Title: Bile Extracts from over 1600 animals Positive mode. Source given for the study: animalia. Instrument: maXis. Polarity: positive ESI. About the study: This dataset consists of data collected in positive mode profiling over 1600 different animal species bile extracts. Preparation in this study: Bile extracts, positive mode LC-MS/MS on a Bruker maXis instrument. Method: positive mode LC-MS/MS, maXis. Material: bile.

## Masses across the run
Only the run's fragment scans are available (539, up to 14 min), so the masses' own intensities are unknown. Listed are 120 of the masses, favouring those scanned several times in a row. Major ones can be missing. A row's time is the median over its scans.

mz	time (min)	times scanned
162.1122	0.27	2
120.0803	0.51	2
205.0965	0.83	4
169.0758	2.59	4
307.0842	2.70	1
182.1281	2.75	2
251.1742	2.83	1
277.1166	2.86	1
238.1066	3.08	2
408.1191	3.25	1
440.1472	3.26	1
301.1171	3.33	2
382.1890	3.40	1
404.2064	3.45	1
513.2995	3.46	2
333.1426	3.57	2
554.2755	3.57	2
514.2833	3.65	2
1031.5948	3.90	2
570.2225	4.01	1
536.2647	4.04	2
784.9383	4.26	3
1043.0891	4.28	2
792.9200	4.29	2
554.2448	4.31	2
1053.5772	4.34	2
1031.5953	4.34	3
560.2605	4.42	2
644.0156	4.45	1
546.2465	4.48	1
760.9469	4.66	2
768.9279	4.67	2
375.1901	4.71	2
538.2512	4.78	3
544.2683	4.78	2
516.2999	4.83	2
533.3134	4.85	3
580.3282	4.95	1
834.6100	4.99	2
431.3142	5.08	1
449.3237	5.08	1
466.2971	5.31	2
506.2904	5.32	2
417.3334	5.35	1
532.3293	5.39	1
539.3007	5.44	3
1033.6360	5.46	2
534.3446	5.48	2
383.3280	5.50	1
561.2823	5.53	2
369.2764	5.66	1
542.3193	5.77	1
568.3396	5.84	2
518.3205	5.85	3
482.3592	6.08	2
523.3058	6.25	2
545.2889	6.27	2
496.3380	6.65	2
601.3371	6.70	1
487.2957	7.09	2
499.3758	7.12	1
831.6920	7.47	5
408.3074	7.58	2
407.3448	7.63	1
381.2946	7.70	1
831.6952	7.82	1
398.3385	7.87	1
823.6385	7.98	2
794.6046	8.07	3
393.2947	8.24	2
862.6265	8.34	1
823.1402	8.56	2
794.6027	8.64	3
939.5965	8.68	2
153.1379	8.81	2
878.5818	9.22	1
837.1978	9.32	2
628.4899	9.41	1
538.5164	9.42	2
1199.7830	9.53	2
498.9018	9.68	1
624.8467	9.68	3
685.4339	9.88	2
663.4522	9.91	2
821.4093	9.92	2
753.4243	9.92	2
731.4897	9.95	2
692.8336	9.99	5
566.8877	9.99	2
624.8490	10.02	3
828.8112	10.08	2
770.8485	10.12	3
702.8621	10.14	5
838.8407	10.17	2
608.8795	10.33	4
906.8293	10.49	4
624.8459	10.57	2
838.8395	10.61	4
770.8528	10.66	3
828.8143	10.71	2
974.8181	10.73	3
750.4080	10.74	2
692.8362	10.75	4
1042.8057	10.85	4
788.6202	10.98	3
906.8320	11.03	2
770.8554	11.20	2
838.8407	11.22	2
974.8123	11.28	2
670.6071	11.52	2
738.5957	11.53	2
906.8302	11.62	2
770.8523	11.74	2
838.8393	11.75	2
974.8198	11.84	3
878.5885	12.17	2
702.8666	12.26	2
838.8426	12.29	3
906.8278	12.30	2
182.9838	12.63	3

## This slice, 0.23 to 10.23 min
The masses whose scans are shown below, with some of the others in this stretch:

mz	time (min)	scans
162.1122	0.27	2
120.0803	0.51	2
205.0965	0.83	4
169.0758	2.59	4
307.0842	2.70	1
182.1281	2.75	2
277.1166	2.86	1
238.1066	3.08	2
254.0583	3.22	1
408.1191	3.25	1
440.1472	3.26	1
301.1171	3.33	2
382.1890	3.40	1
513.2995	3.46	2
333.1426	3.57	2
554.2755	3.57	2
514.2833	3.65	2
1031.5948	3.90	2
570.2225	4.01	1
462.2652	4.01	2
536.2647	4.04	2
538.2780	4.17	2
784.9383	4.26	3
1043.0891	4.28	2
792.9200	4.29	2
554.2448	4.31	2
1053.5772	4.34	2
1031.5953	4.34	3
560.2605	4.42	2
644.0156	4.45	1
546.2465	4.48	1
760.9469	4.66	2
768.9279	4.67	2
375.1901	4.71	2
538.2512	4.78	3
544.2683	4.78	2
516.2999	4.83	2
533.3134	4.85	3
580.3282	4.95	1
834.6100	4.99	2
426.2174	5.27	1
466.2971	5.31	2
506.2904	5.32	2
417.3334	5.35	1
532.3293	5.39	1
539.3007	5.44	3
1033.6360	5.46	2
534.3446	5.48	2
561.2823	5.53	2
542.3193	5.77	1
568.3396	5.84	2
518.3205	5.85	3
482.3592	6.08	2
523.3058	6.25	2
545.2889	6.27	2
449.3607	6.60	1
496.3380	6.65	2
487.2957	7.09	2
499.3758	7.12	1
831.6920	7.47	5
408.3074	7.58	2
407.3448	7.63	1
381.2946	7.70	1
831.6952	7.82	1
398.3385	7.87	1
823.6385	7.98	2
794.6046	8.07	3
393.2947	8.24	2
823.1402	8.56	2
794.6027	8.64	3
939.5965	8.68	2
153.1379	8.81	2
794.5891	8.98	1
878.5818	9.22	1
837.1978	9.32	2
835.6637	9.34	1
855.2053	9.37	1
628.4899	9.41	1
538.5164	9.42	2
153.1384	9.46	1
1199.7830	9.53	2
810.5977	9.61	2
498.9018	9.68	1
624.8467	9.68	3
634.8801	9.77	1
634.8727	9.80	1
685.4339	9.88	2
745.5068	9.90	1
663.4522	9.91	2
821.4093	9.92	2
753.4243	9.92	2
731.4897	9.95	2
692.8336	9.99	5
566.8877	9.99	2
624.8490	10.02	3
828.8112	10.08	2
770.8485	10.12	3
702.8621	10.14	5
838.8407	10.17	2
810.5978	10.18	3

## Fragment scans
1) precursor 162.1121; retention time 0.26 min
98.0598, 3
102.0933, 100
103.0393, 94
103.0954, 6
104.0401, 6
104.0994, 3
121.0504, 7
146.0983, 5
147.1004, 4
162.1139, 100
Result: Precursor loses C3H9N to 103.0393. By mass alone: 103.0393 C4H7O3+.

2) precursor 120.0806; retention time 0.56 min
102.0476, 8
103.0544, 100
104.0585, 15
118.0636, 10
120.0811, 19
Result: Best ion formula, uncertain: C8H10N+. This scan alone may not settle the call. Confidence 0.89.
Assigned peaks:
  120.0811 = precursor
  103.0544 = C8H7+ (loss of NH3)

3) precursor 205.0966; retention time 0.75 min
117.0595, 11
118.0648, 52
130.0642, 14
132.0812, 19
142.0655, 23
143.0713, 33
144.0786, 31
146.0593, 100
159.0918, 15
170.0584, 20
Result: [M+H]+ of C11H12N2O2, probably Tryptophan, NC(Cc1c[nH]c2ccccc12)C(=O)O. Confidence 0.71. Likely class: Indoles and derivatives.
Assigned peaks:
  159.0918 = C10H11N2+ tryptophan immonium
  146.0593 = C9H8NO+ (loss of C2H5NO)
  142.0655 = C10H8N+ (loss of CH5NO2)
  132.0812 = C9H10N+ (*Cc1c[nH]c2ccccc12)
  130.0642 = C9H8N+ indolylmethyl (quinolinium)
  118.0648 = C8H8N+ (*c1c[nH]c2ccccc12)
Possible structures for C11H12N2O2 [M+H]+ (probability):
  0.71 Tryptophan, NC(Cc1c[nH]c2ccccc12)C(=O)O
  0.29 not listed

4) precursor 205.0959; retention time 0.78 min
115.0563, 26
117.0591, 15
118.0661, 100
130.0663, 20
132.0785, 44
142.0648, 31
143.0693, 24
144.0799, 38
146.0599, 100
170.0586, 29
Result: Composition C11H13N2O2+; not identified further. This scan alone may not settle the call.

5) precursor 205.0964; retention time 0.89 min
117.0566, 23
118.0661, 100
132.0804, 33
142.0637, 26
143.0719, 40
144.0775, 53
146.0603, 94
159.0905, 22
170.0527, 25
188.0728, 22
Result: Best ion formula, uncertain: C11H13N2O2+. This scan alone may not settle the call. Confidence 0.90.
Assigned peaks:
  159.0905 = C10H11N2+ (loss of CH2O2)
  146.0603 = C9H8NO+ (loss of C2H5NO)
  143.0719 = C10H9N+•
  142.0637 = C10H8N+ (loss of CH5NO2)
  132.0804 = C9H10N+ (loss of C2H3NO2)
  117.0566 = C8H7N+•
Possible structures for C11H12N2O2 [M+H]+ (probability):
  0.19 Tryptophan, NC(Cc1c[nH]c2ccccc12)C(=O)O
  0.81 not listed

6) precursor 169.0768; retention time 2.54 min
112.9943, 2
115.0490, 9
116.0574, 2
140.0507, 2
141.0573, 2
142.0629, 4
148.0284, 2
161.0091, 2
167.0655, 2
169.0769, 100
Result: Composition C11H9N2+; not identified further. This scan alone may not settle the call.

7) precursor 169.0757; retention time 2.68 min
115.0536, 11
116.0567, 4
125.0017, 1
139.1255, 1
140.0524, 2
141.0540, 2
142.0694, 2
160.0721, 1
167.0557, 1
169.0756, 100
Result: Composition C11H9N2+; not identified further. This scan alone may not settle the call.

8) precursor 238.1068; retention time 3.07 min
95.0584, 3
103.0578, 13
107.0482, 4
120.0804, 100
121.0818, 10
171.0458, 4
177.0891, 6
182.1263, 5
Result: Ion C12H16NO4+, likely [M+H]+ of C12H15NO4; structure open. This scan alone may not settle the call. Confidence 0.87.
Assigned peaks:
  120.0804 = C8H10N+
  107.0482 = C7H7O+
Possible structures for C12H15NO4 [M+H]+ (probability):
  0.18 N-lactoyl-phenylalanine, CC(O)C(=O)NC(Cc1ccccc1)C(=O)O
  0.82 not listed

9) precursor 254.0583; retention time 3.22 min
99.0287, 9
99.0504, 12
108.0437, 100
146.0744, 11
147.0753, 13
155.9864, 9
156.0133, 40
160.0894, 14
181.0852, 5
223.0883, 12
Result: Ion C10H12N3O3S+, likely [M+H]+ of C10H11N3O3S; structure open.

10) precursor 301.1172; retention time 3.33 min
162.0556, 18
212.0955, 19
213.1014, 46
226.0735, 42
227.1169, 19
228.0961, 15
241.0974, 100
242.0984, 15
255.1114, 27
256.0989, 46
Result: Ion C16H17N2O4+, likely [M+H]+ of C16H16N2O4; structure open. This scan alone may not settle the call. Confidence 0.90.
Assigned peaks:
  255.1114 = C15H15N2O2+ (loss of CH2O2)
  241.0974 = C14H13N2O2+ (loss of C2H4O2)
  227.1169 = C14H15N2O+ (loss of C2H2O3)
  226.0735 = C13H10N2O2+•
  213.1014 = C13H13N2O+ (loss of C3H4O3)

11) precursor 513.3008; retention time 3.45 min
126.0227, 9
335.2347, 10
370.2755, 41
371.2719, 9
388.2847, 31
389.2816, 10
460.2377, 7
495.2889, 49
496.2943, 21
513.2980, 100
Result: Precursor loses H2O to 495.2889.

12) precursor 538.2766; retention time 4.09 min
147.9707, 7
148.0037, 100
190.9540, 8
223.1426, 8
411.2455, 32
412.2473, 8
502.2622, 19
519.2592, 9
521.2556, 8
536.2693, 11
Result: Ion C26H45NNaO7S+, likely [M+Na]+ of C26H45NO7S; structure open. Confidence 0.92. Likely class: Steroids and steroid derivatives. This scan alone may not settle the call.
Assigned peaks:
  521.2556 = C26H42NaO7S+ (loss of NH3)
  148.0037 = C2H7NNaO3S+
Possible structures for C26H45NO7S [M+Na]+ (probability):
  0.09 taurohyocholic acid, CC(CCC(=O)NCCS(=O)(=O)O)C1CCC2C3C(O)C(O)C4CC(O)CCC4(C)C3CCC12C
  0.04 CC(CCC(=O)NCCS(=O)(=O)O)C1CCC2C3(O)CCC4CC(O)CCC4(C)C3CC(O)C12C
  0.03 CC(CCC(=O)NCCS(=O)(=O)O)C1CCC2C3C(O)CC4CC(O)CCC4(C)C3(O)CCC12C
  0.84 not listed

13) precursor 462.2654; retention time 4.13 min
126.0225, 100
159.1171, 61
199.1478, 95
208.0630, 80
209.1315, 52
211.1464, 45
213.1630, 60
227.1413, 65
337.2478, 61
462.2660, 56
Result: Best ion formula, uncertain: C26H40NO4S+. Possibly formed in the source. Confidence 0.64.
Assigned peaks:
  462.2660 = precursor
  227.1413 = C16H19O+
  213.1630 = C16H21+
  211.1464 = C16H19+
  209.1315 = C16H17+
  208.0630 = C7H14NO4S+
  199.1478 = C15H19+
  159.1171 = C12H15+
  126.0225 = C2H8NO3S+

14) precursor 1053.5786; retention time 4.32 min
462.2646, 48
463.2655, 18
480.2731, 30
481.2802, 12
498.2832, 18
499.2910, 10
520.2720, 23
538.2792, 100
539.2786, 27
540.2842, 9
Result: Composition C52H90N2NaO14S2+; not identified further. Much of the strong signal is not assigned to this ion.

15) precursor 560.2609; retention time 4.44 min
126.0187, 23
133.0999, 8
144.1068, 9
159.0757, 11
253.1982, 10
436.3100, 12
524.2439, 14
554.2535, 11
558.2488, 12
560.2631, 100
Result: By mass alone: 159.0757 C6H11N2O3+, 126.0187 C5H4NO3+.

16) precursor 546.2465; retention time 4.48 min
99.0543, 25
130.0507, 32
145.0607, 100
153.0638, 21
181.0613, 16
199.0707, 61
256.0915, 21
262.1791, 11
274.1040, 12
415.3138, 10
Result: By mass alone: 99.0543 C4H7N2O+.

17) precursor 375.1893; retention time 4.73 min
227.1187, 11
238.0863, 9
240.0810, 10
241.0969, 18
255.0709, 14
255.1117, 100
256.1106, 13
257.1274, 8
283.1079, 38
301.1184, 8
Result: Best ion formula, uncertain: C20H27N2O5+. Confidence 0.52.
Assigned peaks:
  301.1184 = C16H17N2O4+ (loss of C4H10O)
  257.1274 = C15H17N2O2+
  256.1106 = C19H14N+
  255.1117 = C15H15N2O2+
  241.0969 = C14H13N2O2+
Possible structures for C20H26N2O5 [M+H]+ (probability):
  0.13 CCOC(=O)C=C(Nc1cc2c(cc1OC)c(C)c(C)n2C)C(=O)OCC
  0.06 diethyl 2-(3-oxo-4H-quinoxalin-2-yl)octanedioate, CCOC(=O)CCCCCC(C(=O)OCC)c1nc2ccccc2[nH]c1=O
  0.05 CCOC(=O)C(=CNc1cc2c(C)c(C)n(C)c2cc1OC)C(=O)OCC
  0.76 not listed

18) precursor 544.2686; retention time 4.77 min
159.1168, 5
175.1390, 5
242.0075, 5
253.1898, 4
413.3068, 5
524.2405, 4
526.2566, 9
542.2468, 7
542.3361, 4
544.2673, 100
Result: Precursor loses H2O to 526.2566. By mass alone: 159.1168 C12H15+.

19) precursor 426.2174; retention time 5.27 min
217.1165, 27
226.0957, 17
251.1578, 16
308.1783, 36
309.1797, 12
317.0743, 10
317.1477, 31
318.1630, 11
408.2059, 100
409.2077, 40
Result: Precursor loses H2O to 408.2059.

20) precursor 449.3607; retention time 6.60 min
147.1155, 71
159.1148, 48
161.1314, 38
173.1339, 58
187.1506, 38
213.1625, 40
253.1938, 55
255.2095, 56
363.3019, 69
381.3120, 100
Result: Best ion formula, uncertain: C28H49O4+. This spectrum alone may not be enough to confirm it.

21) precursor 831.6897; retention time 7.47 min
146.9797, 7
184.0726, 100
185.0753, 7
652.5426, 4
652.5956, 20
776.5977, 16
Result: Ion C47H96N2O7P+, likely [M+H]+ of C47H95N2O7P; structure open. Confidence 0.72.
Assigned peaks:
  184.0726 = C5H15NO4P+

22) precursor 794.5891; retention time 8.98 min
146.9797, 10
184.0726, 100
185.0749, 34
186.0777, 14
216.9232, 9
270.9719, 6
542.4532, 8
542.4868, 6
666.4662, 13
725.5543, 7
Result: Likely the lipid PC 34:0;O2 (C42H84NO10P, [M+H]+). Confidence 0.76.
Assigned peaks:
  666.4662 = C34H69NO9P+
  184.0726 = C5H15NO4P+
  146.9797 = C3HNO6+•

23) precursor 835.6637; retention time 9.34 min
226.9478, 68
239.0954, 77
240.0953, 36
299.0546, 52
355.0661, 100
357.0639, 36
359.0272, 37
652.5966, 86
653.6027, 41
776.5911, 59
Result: Best ion formula, uncertain: C47H93N2NaO6P+.

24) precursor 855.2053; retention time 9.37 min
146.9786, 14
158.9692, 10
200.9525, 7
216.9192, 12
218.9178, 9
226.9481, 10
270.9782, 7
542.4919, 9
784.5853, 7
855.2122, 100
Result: Best ion formula, uncertain: C42H40NaO18+. This scan alone may not settle the call.

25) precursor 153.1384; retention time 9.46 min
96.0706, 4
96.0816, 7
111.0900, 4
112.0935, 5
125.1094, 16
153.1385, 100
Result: Composition C9H17N2+; not identified further. This scan alone may not settle the call.

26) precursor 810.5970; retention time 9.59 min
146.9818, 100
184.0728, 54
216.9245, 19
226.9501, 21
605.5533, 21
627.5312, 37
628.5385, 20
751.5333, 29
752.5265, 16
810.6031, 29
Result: Composition C46H85NO8P+; not identified further. This scan alone may not settle the call.

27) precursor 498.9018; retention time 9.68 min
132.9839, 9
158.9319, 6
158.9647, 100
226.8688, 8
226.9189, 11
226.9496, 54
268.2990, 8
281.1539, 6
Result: Likely salt cluster ion. Confidence 0.80.

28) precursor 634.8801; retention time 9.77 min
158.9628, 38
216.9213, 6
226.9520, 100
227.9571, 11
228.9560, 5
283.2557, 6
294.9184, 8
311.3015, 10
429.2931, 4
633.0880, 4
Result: Likely salt cluster ion. Confidence 0.80.

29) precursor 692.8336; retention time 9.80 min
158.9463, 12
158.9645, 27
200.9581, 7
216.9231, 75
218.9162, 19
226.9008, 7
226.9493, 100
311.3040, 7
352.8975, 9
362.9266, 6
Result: Likely inorganic or metal-containing ion. Confidence 0.80.

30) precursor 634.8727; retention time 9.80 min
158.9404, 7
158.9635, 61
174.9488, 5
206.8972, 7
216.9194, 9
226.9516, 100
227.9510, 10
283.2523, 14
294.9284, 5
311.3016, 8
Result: Likely salt cluster ion. This scan alone may not settle the call. Confidence 0.76.

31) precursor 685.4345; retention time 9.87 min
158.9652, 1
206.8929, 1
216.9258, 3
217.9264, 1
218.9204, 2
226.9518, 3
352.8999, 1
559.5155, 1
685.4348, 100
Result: Composition C42H63NaO4P+; not identified further. This ion alone may not settle the call.

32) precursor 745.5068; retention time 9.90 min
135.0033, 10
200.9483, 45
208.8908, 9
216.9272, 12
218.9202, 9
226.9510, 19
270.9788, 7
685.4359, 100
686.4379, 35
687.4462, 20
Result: Best ion formula, uncertain: C39H74N2O9P+. This scan alone may not settle the call.

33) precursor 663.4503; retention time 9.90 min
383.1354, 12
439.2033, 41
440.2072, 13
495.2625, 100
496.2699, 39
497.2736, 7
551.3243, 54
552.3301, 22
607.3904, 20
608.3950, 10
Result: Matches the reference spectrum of Tris(2,4-di-tert-butylphenyl)phosphate. Formula C42H63O4P, ion [M+H]+, structure CC(C)(C)c1ccc(OP(=O)(Oc2ccc(C(C)(C)C)cc2C(C)(C)C)Oc2ccc(C(C)(C)C)cc2C(C)(C)C)c(C(C)(C)C)c1. Belongs to Organic phosphoric acids and derivatives.
Assigned peaks:
  608.3950 = C38H57O4P+•
  607.3904 = C38H56O4P+ (loss of C4H8)
  551.3243 = C34H48O4P+
  496.2699 = C30H41O4P+•
  495.2625 = C30H40O4P+
  439.2033 = C26H32O4P+

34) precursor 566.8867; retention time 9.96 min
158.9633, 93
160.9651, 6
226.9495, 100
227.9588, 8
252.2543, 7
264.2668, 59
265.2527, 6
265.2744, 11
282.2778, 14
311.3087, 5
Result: Likely salt cluster ion. This scan alone may not settle the call. Confidence 0.69.

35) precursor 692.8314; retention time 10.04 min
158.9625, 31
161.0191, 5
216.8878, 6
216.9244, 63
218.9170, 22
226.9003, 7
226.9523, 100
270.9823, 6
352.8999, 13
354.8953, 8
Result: Likely inorganic or metal-containing ion. Confidence 0.80.

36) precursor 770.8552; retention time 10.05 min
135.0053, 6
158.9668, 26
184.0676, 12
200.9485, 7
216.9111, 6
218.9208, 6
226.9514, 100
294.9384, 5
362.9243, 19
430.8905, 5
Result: Likely salt cluster ion. Confidence 0.90.

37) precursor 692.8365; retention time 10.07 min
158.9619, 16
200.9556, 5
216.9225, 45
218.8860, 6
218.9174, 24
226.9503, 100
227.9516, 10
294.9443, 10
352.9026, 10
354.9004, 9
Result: Likely inorganic or metal-containing ion. Confidence 0.80.

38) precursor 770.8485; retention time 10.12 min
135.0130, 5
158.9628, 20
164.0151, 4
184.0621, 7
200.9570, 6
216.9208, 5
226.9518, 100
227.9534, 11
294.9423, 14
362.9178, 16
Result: Likely salt cluster ion. Confidence 0.90.

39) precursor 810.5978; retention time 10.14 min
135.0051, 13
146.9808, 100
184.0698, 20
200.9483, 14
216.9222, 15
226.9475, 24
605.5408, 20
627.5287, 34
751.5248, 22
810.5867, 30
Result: Composition C46H85NO8P+; not identified further.

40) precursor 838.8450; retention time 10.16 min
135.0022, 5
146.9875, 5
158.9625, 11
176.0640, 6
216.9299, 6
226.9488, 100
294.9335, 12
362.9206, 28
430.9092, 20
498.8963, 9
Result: Reads as salt cluster ion (C12H8O20F6Na11+). Confidence 0.89.

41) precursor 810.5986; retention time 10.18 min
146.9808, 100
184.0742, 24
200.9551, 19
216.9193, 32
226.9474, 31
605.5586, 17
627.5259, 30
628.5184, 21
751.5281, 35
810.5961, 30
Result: Composition C46H85NO8P+; not identified further.

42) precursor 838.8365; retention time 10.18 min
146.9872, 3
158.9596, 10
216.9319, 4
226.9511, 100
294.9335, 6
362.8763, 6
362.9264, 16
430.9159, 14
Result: Likely salt cluster ion. Confidence 0.89.

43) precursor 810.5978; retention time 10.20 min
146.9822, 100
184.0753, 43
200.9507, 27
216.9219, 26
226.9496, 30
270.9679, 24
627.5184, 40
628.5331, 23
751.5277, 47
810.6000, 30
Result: Best ion formula, uncertain: C46H85NO8P+.

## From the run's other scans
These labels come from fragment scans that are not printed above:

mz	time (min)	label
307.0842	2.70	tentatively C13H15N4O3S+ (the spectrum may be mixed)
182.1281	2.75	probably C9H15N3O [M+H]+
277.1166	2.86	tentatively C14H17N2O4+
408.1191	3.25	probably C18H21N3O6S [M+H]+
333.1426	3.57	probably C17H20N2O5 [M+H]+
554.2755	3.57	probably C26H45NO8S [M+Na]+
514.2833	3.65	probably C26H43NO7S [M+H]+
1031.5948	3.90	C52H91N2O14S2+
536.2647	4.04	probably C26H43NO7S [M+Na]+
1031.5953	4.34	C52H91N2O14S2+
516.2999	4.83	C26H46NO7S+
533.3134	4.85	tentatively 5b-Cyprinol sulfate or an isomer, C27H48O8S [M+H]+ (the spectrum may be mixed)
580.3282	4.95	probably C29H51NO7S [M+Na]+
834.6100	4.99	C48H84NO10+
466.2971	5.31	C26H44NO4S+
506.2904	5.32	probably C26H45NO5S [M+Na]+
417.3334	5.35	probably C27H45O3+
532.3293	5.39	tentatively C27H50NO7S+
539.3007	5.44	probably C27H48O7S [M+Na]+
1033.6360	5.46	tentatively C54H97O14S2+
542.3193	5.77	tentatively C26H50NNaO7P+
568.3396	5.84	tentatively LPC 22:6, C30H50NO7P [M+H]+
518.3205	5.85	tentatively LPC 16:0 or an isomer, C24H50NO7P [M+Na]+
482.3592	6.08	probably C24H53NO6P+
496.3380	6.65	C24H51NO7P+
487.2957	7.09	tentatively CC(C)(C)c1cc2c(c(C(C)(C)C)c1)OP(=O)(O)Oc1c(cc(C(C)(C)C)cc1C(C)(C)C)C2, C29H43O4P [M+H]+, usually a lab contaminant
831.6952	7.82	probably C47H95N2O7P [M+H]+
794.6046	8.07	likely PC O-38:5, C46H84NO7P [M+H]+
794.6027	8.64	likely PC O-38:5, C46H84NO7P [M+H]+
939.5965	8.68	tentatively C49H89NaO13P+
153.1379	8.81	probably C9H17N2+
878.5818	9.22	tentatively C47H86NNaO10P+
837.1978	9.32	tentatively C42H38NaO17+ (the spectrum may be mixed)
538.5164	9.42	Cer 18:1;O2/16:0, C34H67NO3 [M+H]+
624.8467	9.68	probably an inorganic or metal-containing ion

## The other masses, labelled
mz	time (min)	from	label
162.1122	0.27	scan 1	unknown
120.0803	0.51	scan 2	tentatively C8H10N+
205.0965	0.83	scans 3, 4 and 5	likely Tryptophan, C11H12N2O2 [M+H]+
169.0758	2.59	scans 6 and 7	probably C11H9N2+
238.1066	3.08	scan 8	probably C12H15NO4 [M+H]+
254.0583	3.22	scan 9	probably C10H11N3O3S [M+H]+
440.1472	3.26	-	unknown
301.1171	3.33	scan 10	probably C16H16N2O4 [M+H]+
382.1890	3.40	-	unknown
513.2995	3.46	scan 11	unknown
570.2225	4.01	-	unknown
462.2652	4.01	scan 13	tentatively C26H40NO4S+
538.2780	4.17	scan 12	probably C26H45NO7S [M+Na]+
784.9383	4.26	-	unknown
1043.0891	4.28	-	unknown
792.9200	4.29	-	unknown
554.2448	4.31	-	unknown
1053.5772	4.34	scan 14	probably C52H90N2NaO14S2+ (the spectrum may be mixed)
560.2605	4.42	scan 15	unknown
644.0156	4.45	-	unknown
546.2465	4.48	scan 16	unknown
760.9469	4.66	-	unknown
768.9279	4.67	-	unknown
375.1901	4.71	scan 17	tentatively C20H27N2O5+
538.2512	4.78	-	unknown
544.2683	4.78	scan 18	unknown
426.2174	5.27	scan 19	unknown
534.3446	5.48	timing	probably [M+NH4]+ of the molecule that gives 539.3007 (C27H48O7S)
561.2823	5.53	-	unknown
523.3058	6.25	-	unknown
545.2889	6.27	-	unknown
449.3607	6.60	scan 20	tentatively C28H49O4+
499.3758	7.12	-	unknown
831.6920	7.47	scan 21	probably C47H95N2O7P [M+H]+
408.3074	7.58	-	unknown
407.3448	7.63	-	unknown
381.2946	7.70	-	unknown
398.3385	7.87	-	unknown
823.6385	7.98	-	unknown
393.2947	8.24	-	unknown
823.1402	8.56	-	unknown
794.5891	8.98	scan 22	likely PC 34:0;O2, C42H84NO10P [M+H]+
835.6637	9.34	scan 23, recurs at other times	tentatively C47H93N2NaO6P+ (perhaps background, or a peak's tail)
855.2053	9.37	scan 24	tentatively C42H40NaO18+
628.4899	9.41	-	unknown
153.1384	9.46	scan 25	probably C9H17N2+
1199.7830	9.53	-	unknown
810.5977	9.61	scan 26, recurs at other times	probably C46H85NO8P+ (perhaps background, or a peak's tail)
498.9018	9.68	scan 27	probably a salt cluster ion
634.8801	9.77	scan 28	probably a salt cluster ion
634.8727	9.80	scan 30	probably a salt cluster ion
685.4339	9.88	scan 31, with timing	probably [M+Na]+ of the molecule that gives 663.4522 (putatively Tris(2,4-di-tert-butylphenyl)phosphate), usually a lab contaminant
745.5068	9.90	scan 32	tentatively C39H74N2O9P+
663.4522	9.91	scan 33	putatively Tris(2,4-di-tert-butylphenyl)phosphate, C42H63O4P [M+H]+, usually a lab contaminant
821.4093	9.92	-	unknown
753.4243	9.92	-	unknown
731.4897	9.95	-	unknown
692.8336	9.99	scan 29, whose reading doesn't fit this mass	unknown
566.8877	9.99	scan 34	probably a salt cluster ion
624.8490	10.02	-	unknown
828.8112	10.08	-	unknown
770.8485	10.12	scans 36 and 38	probably a salt cluster ion
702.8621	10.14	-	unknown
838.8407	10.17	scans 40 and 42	probably a salt cluster ion
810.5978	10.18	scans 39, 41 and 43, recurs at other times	probably C46H85NO8P+ (perhaps background, or a peak's tail)

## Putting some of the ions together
- At 5.44 min, 2 masses probably come from one molecule, C27H48O7S: 539.3007 [M+Na]+ and 534.3446 [M+NH4]+.
- At 9.91 min, 2 masses probably come from one molecule, putatively Tris(2,4-di-tert-butylphenyl)phosphate (C42H63O4P), usually a lab contaminant: 663.4522 [M+H]+ and 685.4339 [M+Na]+.